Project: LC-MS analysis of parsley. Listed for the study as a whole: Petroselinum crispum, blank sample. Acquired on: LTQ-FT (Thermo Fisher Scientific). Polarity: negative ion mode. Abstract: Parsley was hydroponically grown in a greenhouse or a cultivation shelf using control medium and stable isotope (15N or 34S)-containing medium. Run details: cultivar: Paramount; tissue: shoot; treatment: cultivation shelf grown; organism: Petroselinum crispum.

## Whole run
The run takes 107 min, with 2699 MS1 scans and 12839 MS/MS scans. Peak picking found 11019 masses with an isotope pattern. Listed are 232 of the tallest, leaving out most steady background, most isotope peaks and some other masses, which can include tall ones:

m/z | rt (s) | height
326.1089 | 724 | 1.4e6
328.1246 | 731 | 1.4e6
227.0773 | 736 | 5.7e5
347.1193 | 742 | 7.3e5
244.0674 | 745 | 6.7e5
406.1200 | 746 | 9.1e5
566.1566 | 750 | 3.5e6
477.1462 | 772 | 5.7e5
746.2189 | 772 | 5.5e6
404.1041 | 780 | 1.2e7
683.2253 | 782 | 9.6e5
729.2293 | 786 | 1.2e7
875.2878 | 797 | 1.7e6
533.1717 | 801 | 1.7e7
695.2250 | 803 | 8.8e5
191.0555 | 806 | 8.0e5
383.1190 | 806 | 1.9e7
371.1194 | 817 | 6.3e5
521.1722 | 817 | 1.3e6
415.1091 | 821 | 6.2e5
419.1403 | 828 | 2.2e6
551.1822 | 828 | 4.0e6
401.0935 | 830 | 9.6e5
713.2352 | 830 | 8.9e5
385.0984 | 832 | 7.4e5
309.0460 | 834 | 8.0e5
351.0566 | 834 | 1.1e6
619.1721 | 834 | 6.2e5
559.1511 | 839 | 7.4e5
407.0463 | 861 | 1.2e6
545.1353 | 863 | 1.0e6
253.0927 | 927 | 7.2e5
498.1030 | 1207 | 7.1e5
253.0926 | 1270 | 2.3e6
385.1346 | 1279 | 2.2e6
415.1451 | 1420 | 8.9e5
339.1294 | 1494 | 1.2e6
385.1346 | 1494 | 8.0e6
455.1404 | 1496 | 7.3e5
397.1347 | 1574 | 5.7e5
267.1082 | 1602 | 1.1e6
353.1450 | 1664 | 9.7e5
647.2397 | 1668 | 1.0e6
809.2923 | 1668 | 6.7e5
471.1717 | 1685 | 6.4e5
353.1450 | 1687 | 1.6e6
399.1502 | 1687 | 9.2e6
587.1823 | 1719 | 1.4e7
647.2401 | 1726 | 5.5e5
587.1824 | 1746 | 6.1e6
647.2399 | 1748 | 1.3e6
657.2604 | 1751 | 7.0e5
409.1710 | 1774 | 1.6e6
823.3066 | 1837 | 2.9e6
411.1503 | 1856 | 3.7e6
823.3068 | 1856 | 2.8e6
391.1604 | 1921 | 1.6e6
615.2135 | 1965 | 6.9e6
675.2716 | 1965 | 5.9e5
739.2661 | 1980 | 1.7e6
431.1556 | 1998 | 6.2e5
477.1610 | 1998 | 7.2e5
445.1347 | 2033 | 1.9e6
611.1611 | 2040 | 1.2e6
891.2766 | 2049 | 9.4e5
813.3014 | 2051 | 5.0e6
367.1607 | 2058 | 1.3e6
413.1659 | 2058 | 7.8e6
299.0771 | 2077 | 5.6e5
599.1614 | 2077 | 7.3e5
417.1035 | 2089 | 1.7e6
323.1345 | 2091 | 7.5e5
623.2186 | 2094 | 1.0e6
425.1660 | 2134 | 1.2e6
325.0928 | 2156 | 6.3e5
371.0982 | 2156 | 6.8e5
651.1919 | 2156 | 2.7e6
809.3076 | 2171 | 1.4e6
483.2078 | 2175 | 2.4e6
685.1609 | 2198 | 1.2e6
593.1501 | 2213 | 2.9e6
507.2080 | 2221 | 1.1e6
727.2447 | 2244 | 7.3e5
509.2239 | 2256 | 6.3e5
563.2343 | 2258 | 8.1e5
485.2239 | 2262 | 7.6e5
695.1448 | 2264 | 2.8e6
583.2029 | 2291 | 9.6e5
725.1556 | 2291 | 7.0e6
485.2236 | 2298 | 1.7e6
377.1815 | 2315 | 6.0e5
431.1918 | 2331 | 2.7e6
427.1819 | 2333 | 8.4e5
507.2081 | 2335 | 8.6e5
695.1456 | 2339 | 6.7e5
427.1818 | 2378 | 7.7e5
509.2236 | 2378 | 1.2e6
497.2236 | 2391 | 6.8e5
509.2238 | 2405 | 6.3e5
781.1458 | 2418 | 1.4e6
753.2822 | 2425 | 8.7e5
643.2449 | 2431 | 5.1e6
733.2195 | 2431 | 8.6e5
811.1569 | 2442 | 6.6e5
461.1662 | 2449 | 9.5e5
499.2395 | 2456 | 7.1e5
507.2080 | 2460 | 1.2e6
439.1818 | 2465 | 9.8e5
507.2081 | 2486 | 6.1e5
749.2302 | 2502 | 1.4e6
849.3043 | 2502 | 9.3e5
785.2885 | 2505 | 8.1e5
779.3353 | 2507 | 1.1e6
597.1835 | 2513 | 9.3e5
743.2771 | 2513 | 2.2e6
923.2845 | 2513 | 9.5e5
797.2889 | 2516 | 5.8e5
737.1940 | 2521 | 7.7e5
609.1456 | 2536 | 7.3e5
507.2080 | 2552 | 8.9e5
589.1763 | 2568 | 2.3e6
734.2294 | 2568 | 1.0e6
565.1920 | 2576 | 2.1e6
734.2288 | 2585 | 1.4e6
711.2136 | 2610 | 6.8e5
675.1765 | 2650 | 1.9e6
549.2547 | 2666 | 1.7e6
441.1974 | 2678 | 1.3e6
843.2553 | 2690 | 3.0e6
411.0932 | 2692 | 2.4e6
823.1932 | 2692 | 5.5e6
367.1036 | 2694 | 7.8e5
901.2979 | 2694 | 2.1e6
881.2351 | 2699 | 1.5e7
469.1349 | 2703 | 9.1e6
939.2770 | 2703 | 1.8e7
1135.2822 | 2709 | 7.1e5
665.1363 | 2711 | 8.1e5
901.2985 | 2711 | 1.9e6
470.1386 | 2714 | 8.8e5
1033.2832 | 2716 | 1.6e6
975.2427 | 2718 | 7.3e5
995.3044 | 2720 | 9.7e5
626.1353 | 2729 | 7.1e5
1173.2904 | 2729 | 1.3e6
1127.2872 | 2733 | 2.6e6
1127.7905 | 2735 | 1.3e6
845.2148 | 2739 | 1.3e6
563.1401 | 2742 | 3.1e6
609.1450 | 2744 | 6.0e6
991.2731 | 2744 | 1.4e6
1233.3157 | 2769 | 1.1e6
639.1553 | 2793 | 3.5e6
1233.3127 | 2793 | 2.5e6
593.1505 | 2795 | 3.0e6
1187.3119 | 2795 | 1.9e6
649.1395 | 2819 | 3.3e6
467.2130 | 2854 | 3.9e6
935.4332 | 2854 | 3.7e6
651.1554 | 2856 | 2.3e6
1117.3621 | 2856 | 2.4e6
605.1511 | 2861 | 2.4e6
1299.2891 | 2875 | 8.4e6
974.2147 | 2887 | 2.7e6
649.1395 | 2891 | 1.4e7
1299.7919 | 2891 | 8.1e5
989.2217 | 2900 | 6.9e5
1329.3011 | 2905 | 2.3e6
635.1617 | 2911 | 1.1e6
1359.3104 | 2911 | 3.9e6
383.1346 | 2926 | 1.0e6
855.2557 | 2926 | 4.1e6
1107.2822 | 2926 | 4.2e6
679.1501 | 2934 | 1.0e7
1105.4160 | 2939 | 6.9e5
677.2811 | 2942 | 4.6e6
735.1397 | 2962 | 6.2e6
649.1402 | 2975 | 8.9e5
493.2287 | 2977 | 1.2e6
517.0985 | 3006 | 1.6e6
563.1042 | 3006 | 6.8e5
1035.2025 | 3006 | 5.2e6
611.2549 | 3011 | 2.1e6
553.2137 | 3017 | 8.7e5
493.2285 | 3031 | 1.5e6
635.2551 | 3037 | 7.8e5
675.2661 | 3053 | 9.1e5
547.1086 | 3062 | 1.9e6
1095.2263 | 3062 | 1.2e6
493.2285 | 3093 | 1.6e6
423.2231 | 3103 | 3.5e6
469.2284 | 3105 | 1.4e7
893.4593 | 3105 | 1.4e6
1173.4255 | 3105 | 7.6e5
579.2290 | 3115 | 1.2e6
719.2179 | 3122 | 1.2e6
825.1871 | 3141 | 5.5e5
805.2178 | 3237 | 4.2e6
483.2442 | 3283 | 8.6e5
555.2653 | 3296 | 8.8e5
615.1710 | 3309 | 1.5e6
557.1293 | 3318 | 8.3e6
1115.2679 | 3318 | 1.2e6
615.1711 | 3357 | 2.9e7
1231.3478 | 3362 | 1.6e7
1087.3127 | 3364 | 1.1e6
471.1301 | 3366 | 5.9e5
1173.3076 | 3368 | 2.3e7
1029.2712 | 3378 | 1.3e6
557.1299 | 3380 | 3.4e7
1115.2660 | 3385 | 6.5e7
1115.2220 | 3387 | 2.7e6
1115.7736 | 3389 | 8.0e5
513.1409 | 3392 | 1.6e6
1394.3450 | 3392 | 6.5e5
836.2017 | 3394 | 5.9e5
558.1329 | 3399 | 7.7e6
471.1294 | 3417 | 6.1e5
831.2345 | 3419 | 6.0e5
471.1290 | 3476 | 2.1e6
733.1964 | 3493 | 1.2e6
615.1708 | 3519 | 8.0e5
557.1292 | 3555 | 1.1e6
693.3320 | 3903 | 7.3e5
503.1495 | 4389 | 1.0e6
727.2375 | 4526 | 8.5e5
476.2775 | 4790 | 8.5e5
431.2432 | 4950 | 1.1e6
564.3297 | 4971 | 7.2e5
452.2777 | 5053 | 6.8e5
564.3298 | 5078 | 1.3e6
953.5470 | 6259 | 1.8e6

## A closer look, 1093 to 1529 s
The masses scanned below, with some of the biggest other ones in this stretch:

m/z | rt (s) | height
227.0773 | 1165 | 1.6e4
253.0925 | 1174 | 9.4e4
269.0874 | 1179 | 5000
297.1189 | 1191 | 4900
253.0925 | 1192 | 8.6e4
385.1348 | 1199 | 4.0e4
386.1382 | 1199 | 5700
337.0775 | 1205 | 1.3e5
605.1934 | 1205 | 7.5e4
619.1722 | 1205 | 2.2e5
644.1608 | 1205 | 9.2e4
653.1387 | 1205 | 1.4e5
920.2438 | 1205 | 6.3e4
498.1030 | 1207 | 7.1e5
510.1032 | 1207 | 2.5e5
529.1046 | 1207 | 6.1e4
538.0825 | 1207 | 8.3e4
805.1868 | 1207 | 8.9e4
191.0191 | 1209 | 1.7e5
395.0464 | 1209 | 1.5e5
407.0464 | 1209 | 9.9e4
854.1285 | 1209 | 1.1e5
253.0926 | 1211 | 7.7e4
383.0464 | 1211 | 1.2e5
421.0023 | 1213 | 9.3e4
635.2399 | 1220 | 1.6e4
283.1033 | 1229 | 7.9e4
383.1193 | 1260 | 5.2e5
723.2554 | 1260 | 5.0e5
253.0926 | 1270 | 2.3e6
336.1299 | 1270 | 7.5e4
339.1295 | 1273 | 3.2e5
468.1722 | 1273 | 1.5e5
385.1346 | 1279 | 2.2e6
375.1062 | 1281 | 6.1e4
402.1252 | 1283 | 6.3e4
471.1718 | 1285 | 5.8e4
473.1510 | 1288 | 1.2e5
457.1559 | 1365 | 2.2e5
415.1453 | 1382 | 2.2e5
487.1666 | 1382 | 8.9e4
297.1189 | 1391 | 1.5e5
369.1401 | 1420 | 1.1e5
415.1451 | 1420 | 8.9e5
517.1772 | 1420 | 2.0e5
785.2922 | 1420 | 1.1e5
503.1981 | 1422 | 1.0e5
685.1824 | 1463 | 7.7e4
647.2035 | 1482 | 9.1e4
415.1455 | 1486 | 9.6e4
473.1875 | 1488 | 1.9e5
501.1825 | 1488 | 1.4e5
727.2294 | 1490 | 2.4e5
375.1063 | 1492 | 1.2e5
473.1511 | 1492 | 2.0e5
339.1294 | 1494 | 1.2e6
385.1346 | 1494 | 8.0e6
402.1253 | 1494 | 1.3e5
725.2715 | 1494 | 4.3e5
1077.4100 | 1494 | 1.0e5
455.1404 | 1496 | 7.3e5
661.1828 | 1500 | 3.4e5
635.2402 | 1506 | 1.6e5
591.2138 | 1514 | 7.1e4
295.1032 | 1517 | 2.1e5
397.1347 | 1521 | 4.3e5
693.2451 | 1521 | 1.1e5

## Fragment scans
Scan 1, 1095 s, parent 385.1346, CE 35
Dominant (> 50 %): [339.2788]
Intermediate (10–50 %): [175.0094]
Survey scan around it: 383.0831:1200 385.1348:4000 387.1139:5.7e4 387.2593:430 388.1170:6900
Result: Ion formula probably C14H25O12-. A better scan would help confirm this. Some main peaks are unassigned, so the spectrum may be mixed.

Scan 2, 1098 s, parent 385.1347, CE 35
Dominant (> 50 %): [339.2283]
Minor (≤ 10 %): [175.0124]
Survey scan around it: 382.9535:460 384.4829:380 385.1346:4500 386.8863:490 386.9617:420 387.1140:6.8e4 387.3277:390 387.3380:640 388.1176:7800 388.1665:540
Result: Ion formula probably C14H25O12-. A better scan would help confirm this. Some main peaks are unassigned, so the spectrum may be mixed.

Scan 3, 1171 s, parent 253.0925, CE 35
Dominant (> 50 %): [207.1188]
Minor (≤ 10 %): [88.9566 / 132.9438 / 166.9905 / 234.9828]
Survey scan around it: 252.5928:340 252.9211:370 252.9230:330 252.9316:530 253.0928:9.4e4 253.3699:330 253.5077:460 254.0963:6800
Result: Ion formula probably C9H17O8-. Some main peaks are unassigned, so the spectrum may be mixed.

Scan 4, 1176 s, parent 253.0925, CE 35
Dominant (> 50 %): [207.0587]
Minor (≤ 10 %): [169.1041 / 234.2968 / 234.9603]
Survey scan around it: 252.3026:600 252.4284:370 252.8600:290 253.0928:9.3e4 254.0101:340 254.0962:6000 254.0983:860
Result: Composition C9H17O8-; not identified further. A better scan would help confirm this. Some main peaks are unassigned, so the spectrum may be mixed.

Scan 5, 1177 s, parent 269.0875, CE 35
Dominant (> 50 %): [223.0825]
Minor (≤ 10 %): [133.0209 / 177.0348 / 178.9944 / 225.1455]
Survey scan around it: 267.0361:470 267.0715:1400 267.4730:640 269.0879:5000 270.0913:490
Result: Ion formula probably C9H17O9-. Confidence 0.80.
Peak assignments: 223.0825 C8H15O7- loss of CH2O2

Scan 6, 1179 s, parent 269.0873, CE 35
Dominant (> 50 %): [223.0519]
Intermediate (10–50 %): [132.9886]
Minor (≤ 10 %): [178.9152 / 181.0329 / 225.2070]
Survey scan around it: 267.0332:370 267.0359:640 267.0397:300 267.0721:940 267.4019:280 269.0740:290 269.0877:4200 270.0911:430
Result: Ion formula probably C9H17O9-. A better scan would help confirm this. Some main peaks are unassigned, so the spectrum may be mixed.

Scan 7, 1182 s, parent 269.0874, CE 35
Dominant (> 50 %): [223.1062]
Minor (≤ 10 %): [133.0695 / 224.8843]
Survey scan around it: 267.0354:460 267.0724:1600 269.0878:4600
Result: Ion formula probably C9H17O9-. A better scan would help confirm this. Some main peaks are unassigned, so the spectrum may be mixed.

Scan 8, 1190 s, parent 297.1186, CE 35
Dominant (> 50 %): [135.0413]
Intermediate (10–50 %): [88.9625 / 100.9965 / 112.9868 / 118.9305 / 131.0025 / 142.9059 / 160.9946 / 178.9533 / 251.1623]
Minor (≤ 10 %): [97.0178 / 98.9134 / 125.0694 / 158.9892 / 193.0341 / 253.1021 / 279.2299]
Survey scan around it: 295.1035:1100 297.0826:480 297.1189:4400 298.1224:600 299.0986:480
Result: Ion formula probably C11H21O9-. This ion alone may not settle the call. Some main peaks are unassigned, so the spectrum may be mixed.

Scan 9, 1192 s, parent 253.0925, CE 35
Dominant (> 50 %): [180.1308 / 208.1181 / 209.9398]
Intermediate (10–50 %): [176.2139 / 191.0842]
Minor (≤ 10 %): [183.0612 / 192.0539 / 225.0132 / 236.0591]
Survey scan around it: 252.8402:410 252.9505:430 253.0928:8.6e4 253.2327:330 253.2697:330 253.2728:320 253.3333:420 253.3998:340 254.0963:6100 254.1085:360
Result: Ion formula probably C9H17O8-. Some main peaks are unassigned, so the spectrum may be mixed.

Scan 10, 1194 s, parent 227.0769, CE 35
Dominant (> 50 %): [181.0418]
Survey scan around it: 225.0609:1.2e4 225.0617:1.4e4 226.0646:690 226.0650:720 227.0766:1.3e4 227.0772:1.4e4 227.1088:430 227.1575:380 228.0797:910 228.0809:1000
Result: Composition C7H15O8-; not identified further. This ion alone may not settle the call. Some main peaks are unassigned, so the spectrum may be mixed. The spectrum may be mixed.

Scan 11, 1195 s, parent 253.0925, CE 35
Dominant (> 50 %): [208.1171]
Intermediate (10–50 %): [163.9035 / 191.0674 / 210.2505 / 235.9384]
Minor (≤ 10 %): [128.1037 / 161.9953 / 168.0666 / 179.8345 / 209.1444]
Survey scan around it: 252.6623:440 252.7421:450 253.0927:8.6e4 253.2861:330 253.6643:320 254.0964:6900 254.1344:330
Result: Ion formula probably C9H17O8-. A better scan would help confirm this. Some main peaks are unassigned, so the spectrum may be mixed.

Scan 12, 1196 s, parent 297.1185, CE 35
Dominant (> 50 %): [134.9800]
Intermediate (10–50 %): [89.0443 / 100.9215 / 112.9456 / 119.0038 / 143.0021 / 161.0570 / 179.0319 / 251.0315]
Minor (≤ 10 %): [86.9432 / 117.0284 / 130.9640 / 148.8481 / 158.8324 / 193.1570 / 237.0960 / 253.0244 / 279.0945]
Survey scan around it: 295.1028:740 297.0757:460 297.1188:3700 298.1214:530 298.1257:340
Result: Ion formula probably C11H21O9-. This ion alone may not settle the call. Some main peaks are unassigned, so the spectrum may be mixed.

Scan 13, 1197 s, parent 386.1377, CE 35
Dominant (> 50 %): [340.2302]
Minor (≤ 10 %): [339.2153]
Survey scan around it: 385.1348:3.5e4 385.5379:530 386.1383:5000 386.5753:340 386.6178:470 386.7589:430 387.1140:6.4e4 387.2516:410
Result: Ion formula probably C14H25O12-. What was isolated is the M+1 isotope of that ion.

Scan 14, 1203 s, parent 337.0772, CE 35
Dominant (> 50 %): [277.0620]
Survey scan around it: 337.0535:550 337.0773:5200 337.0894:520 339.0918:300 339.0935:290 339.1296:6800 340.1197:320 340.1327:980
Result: Ion formula probably C12H17O11-. A better scan would help confirm this. Some main peaks are unassigned, so the spectrum may be mixed.

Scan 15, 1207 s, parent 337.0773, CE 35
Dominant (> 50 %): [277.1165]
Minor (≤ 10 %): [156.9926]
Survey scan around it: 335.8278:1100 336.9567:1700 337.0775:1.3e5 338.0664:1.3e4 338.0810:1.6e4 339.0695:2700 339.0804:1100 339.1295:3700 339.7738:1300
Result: Ion formula probably C12H17O11-. A better scan would help confirm this. Some main peaks are unassigned, so the spectrum may be mixed.

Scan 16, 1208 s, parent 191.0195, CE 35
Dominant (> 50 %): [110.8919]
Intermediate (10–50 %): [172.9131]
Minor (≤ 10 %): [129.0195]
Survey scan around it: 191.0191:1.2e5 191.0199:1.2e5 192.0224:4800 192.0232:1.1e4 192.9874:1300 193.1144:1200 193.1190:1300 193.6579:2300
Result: Composition C6H7O7-; not identified further. A better scan would help confirm this. Some main peaks are unassigned, so the spectrum may be mixed. The spectrum may be mixed.

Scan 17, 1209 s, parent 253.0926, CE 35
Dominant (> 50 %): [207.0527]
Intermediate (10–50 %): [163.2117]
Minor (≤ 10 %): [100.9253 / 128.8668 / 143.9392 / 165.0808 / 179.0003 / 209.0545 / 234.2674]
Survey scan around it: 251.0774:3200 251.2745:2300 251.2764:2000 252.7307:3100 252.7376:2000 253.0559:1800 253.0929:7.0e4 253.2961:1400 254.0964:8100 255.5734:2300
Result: Ion formula probably C9H17O8-. A better scan would help confirm this.

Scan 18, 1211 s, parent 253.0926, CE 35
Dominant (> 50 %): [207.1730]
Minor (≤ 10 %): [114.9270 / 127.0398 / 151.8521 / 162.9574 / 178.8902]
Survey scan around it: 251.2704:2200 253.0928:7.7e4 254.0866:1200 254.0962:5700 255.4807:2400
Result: Ion formula probably C9H17O8-. Some main peaks are unassigned, so the spectrum may be mixed.

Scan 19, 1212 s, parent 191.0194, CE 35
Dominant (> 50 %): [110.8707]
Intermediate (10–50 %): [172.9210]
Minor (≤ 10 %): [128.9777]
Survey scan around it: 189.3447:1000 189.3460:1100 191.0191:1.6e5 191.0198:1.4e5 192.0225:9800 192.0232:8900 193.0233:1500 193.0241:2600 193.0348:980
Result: Reads as inorganic or metal-containing ion. A better scan would help confirm this. Confidence 0.78. The spectrum may be mixed.

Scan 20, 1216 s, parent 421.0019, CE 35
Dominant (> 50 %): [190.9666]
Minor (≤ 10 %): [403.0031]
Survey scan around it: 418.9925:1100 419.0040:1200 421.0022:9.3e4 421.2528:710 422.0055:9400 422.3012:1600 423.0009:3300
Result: Reads as inorganic or metal-containing ion. Confidence 0.65.

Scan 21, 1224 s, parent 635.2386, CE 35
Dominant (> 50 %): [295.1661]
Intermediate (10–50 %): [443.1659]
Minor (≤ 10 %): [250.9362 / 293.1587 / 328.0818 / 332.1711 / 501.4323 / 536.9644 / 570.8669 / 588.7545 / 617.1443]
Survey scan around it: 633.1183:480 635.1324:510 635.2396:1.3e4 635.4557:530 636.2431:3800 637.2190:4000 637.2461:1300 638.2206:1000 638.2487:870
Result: Ranked ion formulas (unconfirmed): C37H35N2O8- 0.11. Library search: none.

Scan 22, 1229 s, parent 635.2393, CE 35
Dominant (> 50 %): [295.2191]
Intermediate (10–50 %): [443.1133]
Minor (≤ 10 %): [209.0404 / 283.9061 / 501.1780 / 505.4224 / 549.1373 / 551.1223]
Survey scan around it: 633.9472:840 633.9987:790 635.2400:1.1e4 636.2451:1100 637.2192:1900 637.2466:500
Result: Ranked ion formulas (unconfirmed): C37H35N2O8- 0.20. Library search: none.

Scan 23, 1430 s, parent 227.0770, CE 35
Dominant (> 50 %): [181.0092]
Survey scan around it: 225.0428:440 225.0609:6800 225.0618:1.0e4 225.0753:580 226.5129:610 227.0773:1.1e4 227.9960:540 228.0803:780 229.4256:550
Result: Ion formula probably C7H15O8-. A better scan would help confirm this. Some main peaks are unassigned, so the spectrum may be mixed.

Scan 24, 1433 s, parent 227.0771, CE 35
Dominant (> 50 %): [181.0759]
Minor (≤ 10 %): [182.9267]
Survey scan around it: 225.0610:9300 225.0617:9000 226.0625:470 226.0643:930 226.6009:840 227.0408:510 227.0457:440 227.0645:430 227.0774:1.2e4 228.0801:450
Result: Ion formula probably C7H15O8-. Some main peaks are unassigned, so the spectrum may be mixed.

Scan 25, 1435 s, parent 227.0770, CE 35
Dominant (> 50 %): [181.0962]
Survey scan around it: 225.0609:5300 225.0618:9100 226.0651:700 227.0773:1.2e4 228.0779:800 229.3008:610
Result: Ion formula probably C7H15O8-. A better scan would help confirm this. Some main peaks are unassigned, so the spectrum may be mixed.

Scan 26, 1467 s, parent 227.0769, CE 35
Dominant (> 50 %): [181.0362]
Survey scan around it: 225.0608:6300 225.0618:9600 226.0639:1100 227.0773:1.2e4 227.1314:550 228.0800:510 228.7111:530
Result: Ion formula probably C7H15O8-. Confidence 0.65.
Peak assignments: 181.0362 C5H9O7- loss of C2H6O

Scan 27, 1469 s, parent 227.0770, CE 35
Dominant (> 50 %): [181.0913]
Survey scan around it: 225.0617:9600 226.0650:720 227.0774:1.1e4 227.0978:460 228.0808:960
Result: Ion formula probably C7H15O8-. This ion alone may not settle the call. Some main peaks are unassigned, so the spectrum may be mixed.

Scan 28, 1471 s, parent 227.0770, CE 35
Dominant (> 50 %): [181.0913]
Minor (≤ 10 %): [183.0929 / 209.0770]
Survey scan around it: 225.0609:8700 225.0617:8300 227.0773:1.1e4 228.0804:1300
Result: Ion formula probably C7H15O8-. This ion alone may not settle the call. Some main peaks are unassigned, so the spectrum may be mixed.

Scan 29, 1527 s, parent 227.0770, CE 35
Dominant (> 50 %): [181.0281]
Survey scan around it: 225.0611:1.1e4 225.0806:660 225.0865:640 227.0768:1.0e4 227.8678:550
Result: Ion formula probably C7H15O8-. This ion alone may not settle the call. Some main peaks are unassigned, so the spectrum may be mixed.

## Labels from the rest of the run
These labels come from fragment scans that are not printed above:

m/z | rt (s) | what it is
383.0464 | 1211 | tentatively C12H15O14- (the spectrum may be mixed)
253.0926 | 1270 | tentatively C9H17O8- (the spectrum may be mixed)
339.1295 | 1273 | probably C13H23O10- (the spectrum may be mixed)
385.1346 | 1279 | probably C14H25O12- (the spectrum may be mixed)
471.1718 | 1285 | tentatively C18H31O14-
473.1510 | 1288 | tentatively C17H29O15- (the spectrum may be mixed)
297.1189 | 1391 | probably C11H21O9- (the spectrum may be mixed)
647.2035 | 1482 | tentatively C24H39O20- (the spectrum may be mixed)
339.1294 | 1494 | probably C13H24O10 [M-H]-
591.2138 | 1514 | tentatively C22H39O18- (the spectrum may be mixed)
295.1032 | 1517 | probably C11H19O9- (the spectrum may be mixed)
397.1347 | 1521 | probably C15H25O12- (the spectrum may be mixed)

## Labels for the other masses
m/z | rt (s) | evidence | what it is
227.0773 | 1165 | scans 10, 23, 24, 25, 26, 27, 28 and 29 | probably C7H15O8- (the spectrum may be mixed)
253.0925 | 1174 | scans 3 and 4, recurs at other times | tentatively C9H17O8- (the spectrum may be mixed) (perhaps background, or a peak's tail)
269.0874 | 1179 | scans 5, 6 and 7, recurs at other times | tentatively C9H17O9- (perhaps background, or a peak's tail)
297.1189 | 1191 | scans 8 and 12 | tentatively C11H21O9- (the spectrum may be mixed)
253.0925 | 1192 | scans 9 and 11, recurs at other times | tentatively C9H17O8- (the spectrum may be mixed) (perhaps background, or a peak's tail)
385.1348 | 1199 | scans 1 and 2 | tentatively C14H25O12- (the spectrum may be mixed)
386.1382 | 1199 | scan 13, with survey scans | probably an isotope peak of 385.1348
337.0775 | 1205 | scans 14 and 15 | tentatively C12H17O11- (the spectrum may be mixed)
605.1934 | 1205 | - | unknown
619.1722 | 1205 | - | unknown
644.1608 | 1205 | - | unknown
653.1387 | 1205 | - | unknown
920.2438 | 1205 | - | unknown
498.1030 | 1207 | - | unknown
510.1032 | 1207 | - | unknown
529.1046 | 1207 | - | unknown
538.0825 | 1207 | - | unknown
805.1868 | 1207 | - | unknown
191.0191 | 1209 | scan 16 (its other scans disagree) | probably C6H7O7- (the spectrum may be mixed)
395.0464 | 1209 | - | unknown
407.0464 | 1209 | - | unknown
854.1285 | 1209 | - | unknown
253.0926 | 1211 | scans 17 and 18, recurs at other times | tentatively C9H17O8- (perhaps background, or a peak's tail)
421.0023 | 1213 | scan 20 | probably an inorganic or metal-containing ion
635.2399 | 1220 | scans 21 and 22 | unknown
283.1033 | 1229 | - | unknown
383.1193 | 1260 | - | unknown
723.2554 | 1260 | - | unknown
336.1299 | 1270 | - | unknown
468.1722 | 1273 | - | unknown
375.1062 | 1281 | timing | probably [M+Cl]- of the molecule that gives 385.1346 (C13H24O10)
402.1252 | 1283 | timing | probably [M+NO3]- of the molecule that gives 385.1346 (C13H24O10)
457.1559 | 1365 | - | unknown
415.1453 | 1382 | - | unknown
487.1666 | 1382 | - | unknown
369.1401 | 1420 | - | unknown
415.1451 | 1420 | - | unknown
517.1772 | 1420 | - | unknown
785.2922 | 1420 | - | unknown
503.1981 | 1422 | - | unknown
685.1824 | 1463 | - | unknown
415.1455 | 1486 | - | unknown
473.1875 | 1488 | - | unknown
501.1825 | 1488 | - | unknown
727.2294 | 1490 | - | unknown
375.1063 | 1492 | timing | probably [M+Cl]- of the molecule that gives 339.1294 (C13H24O10)
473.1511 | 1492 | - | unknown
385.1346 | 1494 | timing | probably [M+HCOO]- of the molecule that gives 339.1294 (C13H24O10)
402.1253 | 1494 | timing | probably [M+NO3]- of the molecule that gives 339.1294 (C13H24O10)
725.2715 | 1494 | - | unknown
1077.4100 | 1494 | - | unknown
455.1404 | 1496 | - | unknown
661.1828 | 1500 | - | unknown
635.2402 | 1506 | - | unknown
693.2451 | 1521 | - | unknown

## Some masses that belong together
- At 1279 s, 3 masses probably come from one molecule, C13H24O10: 385.1346 [M+HCOO]-, 375.1062 [M+Cl]- and 402.1252 [M+NO3]-.
- At 1494 s, 4 masses probably come from one molecule, C13H24O10: 339.1294 [M-H]-, 385.1346 [M+HCOO]-, 375.1063 [M+Cl]- and 402.1253 [M+NO3]-.